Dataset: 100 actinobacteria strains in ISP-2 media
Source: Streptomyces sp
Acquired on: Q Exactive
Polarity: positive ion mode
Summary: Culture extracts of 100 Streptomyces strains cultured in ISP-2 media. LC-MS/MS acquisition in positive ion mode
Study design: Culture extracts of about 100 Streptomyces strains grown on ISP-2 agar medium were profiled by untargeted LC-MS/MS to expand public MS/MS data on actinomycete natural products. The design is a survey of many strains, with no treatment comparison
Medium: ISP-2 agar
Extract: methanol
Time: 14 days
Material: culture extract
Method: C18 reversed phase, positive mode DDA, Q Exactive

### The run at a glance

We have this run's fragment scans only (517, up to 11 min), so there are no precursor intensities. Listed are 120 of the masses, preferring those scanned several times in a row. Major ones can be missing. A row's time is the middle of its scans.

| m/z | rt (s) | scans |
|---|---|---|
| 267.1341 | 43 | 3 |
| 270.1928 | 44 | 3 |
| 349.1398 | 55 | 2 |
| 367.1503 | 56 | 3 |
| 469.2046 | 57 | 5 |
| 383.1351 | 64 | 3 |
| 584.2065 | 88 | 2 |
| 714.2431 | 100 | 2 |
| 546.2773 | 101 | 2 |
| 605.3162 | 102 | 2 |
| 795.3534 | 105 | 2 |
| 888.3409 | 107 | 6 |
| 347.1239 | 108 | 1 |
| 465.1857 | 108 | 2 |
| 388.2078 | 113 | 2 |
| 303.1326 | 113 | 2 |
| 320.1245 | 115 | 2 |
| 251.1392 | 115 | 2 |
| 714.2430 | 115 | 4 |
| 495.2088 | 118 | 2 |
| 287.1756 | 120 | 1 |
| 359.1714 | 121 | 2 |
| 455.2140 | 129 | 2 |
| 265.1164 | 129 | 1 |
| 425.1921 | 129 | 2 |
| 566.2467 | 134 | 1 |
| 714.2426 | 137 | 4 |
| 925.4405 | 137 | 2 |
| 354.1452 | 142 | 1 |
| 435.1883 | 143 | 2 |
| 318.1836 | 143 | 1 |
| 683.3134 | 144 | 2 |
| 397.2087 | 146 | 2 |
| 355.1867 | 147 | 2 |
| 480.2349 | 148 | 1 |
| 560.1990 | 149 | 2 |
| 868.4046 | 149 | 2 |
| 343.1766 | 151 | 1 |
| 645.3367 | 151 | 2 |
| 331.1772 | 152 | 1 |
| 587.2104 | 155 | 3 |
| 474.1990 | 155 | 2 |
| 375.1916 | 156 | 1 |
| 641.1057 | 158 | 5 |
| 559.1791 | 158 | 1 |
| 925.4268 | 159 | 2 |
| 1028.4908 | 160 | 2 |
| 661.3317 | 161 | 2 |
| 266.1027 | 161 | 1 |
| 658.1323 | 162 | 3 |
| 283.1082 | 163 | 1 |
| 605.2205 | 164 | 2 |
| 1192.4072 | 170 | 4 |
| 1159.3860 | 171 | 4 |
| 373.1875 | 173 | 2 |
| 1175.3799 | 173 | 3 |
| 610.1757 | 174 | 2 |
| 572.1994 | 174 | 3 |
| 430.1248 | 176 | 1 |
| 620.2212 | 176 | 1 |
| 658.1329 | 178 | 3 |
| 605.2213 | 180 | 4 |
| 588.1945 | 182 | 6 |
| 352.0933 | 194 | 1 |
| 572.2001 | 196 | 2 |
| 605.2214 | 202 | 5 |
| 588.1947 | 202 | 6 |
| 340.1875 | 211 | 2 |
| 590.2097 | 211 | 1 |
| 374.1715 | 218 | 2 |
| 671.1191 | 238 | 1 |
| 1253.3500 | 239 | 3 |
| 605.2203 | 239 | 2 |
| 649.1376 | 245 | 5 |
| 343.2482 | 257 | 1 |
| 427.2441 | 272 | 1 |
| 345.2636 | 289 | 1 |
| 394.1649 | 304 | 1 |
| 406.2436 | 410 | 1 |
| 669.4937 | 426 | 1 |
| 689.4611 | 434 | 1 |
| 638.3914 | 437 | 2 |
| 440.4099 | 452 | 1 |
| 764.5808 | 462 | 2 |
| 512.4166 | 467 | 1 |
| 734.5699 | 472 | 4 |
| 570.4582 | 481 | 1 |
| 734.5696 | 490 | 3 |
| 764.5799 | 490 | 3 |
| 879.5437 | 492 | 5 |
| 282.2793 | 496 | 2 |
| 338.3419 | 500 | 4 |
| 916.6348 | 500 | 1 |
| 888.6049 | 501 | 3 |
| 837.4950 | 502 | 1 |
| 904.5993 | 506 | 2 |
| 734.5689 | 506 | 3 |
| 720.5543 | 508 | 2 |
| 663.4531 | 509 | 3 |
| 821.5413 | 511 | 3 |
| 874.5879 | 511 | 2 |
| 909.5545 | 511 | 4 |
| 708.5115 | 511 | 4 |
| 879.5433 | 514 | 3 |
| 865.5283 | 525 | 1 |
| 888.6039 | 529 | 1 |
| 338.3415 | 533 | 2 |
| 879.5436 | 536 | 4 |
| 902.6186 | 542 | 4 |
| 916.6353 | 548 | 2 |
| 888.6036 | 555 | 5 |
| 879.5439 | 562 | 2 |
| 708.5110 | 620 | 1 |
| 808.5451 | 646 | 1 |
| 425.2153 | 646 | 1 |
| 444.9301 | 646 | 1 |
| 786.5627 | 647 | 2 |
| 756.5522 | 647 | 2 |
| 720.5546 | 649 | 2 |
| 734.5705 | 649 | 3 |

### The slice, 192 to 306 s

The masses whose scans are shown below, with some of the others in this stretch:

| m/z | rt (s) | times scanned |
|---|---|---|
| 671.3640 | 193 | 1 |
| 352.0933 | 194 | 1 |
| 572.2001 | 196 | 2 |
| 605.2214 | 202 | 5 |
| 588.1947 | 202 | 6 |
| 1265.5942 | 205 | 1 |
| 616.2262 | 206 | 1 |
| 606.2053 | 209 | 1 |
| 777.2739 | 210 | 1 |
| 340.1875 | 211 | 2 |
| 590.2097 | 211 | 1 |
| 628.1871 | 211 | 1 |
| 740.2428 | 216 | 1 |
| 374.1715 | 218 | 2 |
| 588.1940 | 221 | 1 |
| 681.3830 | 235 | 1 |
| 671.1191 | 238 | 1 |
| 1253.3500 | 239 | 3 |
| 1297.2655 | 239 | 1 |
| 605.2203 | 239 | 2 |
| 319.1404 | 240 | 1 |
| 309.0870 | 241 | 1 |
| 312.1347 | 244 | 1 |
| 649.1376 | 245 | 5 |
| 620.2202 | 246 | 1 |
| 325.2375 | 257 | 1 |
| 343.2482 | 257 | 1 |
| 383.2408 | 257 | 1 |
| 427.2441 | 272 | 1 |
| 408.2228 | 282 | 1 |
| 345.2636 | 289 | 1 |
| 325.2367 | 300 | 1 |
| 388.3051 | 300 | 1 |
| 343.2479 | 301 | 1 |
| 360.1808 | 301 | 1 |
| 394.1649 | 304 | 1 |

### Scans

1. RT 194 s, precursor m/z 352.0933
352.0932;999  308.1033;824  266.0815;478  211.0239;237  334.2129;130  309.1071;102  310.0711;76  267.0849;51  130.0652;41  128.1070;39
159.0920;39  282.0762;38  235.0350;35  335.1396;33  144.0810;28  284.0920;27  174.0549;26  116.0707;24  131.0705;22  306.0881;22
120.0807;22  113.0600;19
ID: Precursor loses CO2 to 308.1033. Fragments with one fitting formula: 130.0652 C9H8N+.

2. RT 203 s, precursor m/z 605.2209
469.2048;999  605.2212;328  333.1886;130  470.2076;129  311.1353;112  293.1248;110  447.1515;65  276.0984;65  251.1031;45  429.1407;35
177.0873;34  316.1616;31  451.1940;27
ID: Peaks explained: 447.1515 C20H23N4O8+, 333.1886 C12H25N6O5+, 293.1248 C13H17N4O4+. Mirubactin, C26H32N6O11, [M+H]+, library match (level 2). SMILES N=C(N)NCCCC(NC(=O)c1cccc(O)c1O)C(=O)NC(CCCN(C=O)OC(=O)c1cccc(O)c1O)C(=O)O. Compound class: Organic acids and derivatives / Carboxylic acids and derivatives.

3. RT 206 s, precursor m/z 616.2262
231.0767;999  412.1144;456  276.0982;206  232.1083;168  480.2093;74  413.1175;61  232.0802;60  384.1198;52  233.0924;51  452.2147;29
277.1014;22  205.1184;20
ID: Fragments: 412.1144 C20H18N3O7+, 276.0982 C13H14N3O4+, 232.1083 C12H14N3O2+, 231.0767 C12H11N2O3+. Best ion formula, uncertain: C28H34N5O11+. Likely class: Carboxylic acids and derivatives.

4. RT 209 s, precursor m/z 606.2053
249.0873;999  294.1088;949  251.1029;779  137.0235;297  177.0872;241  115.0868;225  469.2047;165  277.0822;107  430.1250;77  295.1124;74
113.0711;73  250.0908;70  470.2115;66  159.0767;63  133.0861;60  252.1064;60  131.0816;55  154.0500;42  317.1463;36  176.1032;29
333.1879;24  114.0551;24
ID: Best ion formula, uncertain: C26H32N5O12+. This ion alone may not settle the call.

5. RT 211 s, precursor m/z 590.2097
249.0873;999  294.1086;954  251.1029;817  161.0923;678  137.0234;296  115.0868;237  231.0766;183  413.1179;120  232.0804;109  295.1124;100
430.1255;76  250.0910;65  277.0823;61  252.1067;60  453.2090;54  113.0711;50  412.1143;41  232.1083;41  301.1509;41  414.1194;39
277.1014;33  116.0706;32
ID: Fragments with one fitting formula: 161.0923 C6H13N2O3+, 115.0868 C5H11N2O+.

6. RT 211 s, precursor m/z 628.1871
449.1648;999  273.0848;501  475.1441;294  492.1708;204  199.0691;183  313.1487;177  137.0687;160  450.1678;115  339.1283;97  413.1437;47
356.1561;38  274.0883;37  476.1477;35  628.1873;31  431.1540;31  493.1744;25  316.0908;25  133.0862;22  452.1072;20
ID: Assigned product ions: 475.1441 C20H27O13+, 449.1648 C19H29O12+. Best ion formula, uncertain: C27H34NO16+.

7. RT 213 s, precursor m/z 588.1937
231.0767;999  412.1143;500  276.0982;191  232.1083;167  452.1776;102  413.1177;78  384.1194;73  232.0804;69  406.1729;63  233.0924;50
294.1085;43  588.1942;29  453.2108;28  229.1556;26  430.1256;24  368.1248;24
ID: Assigned ions: 452.1776 C19H26N5O8+, 412.1143 C20H18N3O7+, 384.1194 C19H18N3O6+, 276.0982 C13H14N3O4+, 232.1083 C12H14N3O2+, 231.0767 C12H11N2O3+. Best ion formula, uncertain: C26H30N5O11+. Likely class: Carboxylic acids and derivatives.

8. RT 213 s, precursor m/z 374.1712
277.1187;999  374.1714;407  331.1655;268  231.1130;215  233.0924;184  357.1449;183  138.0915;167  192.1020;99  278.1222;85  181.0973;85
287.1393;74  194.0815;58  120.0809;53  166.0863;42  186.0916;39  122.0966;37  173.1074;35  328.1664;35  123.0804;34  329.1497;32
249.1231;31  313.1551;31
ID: Assigned product ions: 357.1449 C19H21N2O5+, 331.1655 C18H23N2O4+, 277.1187 C14H17N2O4+, 233.0924 C12H13N2O3+, 231.1130 C13H15N2O2+, 138.0915 C8H12NO+. Likely formula C19H23N3O5 ([M+H]+, ion C19H24N3O5+).

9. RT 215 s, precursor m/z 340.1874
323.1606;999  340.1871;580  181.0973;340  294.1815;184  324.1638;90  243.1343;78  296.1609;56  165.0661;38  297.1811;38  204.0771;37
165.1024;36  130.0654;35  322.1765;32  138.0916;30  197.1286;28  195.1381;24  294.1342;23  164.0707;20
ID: Likely formula C16H25N3O5 ([M+H]+, ion C16H26N3O5+).

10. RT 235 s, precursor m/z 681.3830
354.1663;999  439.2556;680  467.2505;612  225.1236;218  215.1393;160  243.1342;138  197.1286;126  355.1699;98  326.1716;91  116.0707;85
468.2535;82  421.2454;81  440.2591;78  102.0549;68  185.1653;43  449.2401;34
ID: Fragment formulas: 467.2505 C22H35N4O7+, 354.1663 C16H24N3O6+. Likely formula C32H52N6O10 ([M+H]+, ion C32H53N6O10+).

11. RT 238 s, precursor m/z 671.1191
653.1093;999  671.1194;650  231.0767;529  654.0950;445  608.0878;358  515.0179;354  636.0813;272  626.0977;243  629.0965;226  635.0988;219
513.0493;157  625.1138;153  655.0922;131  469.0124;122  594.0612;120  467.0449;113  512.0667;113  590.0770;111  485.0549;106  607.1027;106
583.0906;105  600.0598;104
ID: Precursor loses NH3 to 654.0950, H2O to 653.1093, H2O + NH3 to 636.0813, CH3NO to 626.0977. Candidate ion formulas, none certain: C23H28FN2O20+ 0.83; C26H27N2O19+ 0.16. The first would be C23H27FN2O20 as [M+H]+. If C23H28FN2O20+: assigned ions: 654.0950 C23H25FNO20+, 653.1093 C23H26FN2O19+, 608.0878 C22H23FNO18+.

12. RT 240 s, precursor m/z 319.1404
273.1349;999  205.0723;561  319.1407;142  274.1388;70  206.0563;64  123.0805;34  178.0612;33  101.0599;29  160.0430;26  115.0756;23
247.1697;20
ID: Fragments: 273.1349 C14H17N4O2+, 206.0563 C9H8N3O3+, 205.0723 C9H9N4O2+. Likely formula C15H18N4O4 ([M+H]+, ion C15H19N4O4+). Likely class: Carboxylic acids and derivatives.
Possible structures for C15H18N4O4 [M+H]+ (probability):
CCC(C)C(NC(=O)c1ccc2nc(C)[nH]c(=O)c2n1)C(=O)O (in silico): 15%
none of these: 85%

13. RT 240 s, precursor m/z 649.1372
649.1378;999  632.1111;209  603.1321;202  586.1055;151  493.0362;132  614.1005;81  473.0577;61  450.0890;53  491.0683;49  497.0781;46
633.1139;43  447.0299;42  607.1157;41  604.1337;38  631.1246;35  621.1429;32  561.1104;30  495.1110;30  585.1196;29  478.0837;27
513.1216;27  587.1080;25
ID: Precursor loses NH3 to 632.1111, H2O to 631.1246, H2O + NH3 to 614.1005, CH2O2 to 603.1321. Candidate ion formulas, none certain: C24H29N2O19+ 0.46.

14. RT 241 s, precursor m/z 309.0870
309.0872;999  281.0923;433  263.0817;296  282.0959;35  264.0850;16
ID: Precursor loses CO to 281.0923, CH2O2 to 263.0817. Assigned product ions: 281.0923 C16H13N2O3+, 263.0817 C16H11N2O2+. [M+H]+ of C17H12N2O4, probably Flazin, O=C(O)c1cc2c([nH]c3ccccc32)c(-c2ccc(CO)o2)n1.
Possible structures for C17H12N2O4 [M+H]+ (probability):
Flazin, O=C(O)c1cc2c([nH]c3ccccc32)c(-c2ccc(CO)o2)n1: 76%
none of these: 24%

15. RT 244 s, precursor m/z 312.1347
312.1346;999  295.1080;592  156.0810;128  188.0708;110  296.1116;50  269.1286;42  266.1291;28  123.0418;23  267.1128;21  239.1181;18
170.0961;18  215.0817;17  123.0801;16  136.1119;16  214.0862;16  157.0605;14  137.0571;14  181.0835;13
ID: Assigned ions: 295.1080 C17H15N2O3+, 188.0708 C11H10NO2+, 156.0810 C11H10N+. Likely formula C17H17N3O3 ([M+H]+, ion C17H18N3O3+).

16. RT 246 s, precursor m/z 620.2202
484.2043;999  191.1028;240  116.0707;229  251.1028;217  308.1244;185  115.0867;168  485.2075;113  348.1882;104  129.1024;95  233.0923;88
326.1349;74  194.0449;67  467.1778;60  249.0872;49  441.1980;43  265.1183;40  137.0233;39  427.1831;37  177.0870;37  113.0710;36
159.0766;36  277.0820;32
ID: Fragments with one fitting formula: 129.1024 C6H13N2O+, 116.0707 C5H10NO2+, 115.0867 C5H11N2O+.

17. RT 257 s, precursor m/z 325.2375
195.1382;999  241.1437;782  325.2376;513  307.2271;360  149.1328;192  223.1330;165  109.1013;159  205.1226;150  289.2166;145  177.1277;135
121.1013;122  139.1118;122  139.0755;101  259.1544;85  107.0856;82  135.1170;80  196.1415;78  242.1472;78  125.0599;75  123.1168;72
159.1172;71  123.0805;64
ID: Fragment formulas: 307.2271 C19H31O3+, 241.1437 C13H21O4+, 195.1382 C12H19O2+, 149.1328 C11H17+. Composition C19H33O4+; not identified further.

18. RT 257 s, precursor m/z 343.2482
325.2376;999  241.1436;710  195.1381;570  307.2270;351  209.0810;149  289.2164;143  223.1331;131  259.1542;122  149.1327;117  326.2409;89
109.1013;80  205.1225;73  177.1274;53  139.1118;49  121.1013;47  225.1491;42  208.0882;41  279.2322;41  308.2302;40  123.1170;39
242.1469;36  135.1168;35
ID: Precursor loses H2O to 325.2376, 2 H2O to 307.2270, 3 H2O to 289.2164. Assigned product ions: 325.2376 C19H33O4+, 307.2270 C19H31O3+, 241.1436 C13H21O4+, 195.1381 C12H19O2+. Likely formula C19H34O5 ([M+H]+, ion C19H35O5+).

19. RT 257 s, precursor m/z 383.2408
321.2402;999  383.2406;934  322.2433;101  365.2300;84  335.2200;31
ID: Peaks explained: 365.2300 C19H34NaO5+, 321.2402 C18H34NaO3+. Best ion formula, uncertain: C19H36NaO6+.

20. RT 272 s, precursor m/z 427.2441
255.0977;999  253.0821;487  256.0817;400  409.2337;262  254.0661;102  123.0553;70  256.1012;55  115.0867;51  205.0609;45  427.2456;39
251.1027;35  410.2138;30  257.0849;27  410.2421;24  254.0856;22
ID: Fragment formulas: 256.0817 C11H14NO6+, 255.0977 C11H15N2O5+, 253.0821 C11H13N2O5+. Ion C21H35N2O7+; neutral C21H34N2O7, RDBE 6; structure open.

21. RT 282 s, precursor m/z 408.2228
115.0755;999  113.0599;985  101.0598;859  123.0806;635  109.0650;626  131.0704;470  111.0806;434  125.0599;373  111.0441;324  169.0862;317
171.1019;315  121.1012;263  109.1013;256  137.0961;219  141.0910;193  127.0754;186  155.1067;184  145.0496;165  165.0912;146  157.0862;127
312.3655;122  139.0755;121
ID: Peaks explained: 123.0806 C8H11O+, 115.0755 C6H11O2+, 113.0599 C6H9O2+, 101.0598 C5H9O2+. Likely formula C18H30O9 ([M+NH4]+, ion C18H34NO9+).

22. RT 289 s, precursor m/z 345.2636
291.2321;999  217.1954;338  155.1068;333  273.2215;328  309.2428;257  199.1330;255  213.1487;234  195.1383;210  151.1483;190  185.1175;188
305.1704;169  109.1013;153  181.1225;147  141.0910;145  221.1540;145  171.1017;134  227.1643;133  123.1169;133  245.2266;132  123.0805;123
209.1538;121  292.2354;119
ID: Precursor loses 2 H2O to 309.2428, 3 H2O to 291.2321. Fragments: 309.2428 C19H33O3+, 291.2321 C19H31O2+, 273.2215 C19H29O+, 217.1954 C16H25+, 199.1330 C11H19O3+, 155.1068 C9H15O2+. Likely formula C19H36O5 ([M+H]+, ion C19H37O5+).

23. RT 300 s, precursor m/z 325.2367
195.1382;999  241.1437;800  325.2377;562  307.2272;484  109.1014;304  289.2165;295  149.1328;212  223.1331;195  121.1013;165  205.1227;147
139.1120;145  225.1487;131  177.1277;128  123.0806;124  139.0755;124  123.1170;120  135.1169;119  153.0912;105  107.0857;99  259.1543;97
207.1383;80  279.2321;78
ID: Assigned ions: 307.2272 C19H31O3+, 289.2165 C19H29O2+, 241.1437 C13H21O4+, 195.1382 C12H19O2+, 149.1328 C11H17+, 109.1014 C8H13+. Composition C19H33O4+; not identified further.

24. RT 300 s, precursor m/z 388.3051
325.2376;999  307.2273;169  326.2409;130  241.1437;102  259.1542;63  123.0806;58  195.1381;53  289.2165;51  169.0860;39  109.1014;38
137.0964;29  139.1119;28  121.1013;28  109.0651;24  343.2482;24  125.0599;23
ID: Best ion formula, uncertain: C21H42NO5+.

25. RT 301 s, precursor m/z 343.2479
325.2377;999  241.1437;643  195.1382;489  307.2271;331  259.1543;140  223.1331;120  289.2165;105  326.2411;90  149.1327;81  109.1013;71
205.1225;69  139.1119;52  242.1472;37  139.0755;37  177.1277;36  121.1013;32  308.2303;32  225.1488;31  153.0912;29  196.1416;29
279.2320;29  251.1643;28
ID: Assigned ions: 325.2377 C19H33O4+, 241.1437 C13H21O4+. Likely formula C19H34O5 ([M+H]+, ion C19H35O5+).

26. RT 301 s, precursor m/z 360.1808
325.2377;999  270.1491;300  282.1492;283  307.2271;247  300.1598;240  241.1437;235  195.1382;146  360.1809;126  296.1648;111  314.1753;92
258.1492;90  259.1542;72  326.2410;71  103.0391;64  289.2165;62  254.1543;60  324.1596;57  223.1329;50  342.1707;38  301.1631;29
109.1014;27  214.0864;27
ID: Precursor loses C2H4O2 to 300.1598, CH2O2 + H2O to 296.1648. Fragment formulas: 282.1492 C18H20NO2+, 270.1491 C17H20NO2+. Best ion formula, uncertain: C20H26NO5+.
Possible structures for C20H25NO5 [M+H]+ (probability):
CCC(C)C=C(C)C=Cc1cc2c(cn1)C(=O)C(C)(O)C2(O)C(=O)OC: 10%
none of these: 90%

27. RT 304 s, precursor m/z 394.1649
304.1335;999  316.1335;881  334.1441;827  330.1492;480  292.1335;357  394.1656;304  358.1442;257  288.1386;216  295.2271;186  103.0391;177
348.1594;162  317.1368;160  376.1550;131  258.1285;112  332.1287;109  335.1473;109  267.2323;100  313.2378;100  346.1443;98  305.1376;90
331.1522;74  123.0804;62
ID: Likely formula C23H23NO5 ([M+H]+, ion C23H24NO5+).

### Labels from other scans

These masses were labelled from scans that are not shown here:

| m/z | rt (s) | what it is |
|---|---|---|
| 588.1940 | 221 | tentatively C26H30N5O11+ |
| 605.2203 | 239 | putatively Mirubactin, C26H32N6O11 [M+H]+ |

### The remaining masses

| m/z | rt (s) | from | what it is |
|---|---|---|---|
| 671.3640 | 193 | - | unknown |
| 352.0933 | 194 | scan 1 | unknown |
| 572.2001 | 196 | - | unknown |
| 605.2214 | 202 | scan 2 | putatively Mirubactin, C26H32N6O11 [M+H]+ |
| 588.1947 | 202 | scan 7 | tentatively C26H30N5O11+ |
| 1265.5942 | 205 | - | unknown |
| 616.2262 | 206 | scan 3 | tentatively C28H34N5O11+ |
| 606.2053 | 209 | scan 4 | tentatively C26H32N5O12+ |
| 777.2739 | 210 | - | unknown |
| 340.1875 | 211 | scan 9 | probably C16H25N3O5 [M+H]+ |
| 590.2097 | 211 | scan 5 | unknown |
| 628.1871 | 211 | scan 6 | tentatively C27H34NO16+ |
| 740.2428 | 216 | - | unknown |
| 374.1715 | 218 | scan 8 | probably C19H23N3O5 [M+H]+ |
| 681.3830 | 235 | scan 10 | probably C32H52N6O10 [M+H]+ |
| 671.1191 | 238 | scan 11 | unknown |
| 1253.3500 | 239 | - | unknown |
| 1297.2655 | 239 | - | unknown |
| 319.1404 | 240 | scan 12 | probably C15H18N4O4 [M+H]+ |
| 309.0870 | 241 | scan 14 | likely Flazin, C17H12N2O4 [M+H]+ |
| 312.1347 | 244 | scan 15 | probably C17H17N3O3 [M+H]+ |
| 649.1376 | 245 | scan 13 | unknown |
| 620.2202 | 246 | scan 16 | unknown |
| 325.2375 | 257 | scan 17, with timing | probably [M+H-H2O]+ of the molecule that gives 343.2482 (C19H34O5) |
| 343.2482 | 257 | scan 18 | probably C19H34O5 [M+H]+ |
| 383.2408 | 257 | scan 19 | tentatively C19H36NaO6+ |
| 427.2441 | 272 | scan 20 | C21H35N2O7+ |
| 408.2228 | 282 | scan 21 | probably C18H30O9 [M+NH4]+ |
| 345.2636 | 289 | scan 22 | probably C19H36O5 [M+H]+ |
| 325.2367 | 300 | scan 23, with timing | probably [M+H-H2O]+ of the molecule that gives 343.2479 (C19H34O5) |
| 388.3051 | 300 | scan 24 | tentatively C21H42NO5+ |
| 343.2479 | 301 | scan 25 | probably C19H34O5 [M+H]+ |
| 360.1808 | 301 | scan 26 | tentatively C20H26NO5+ |
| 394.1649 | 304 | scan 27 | probably C23H23NO5 [M+H]+ |

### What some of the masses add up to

- At 257 s, 2 masses probably come from one molecule, C19H34O5: 343.2482 [M+H]+ and 325.2375 [M+H-H2O]+.
- At 301 s, 2 masses probably come from one molecule, C19H34O5: 343.2479 [M+H]+ and 325.2367 [M+H-H2O]+.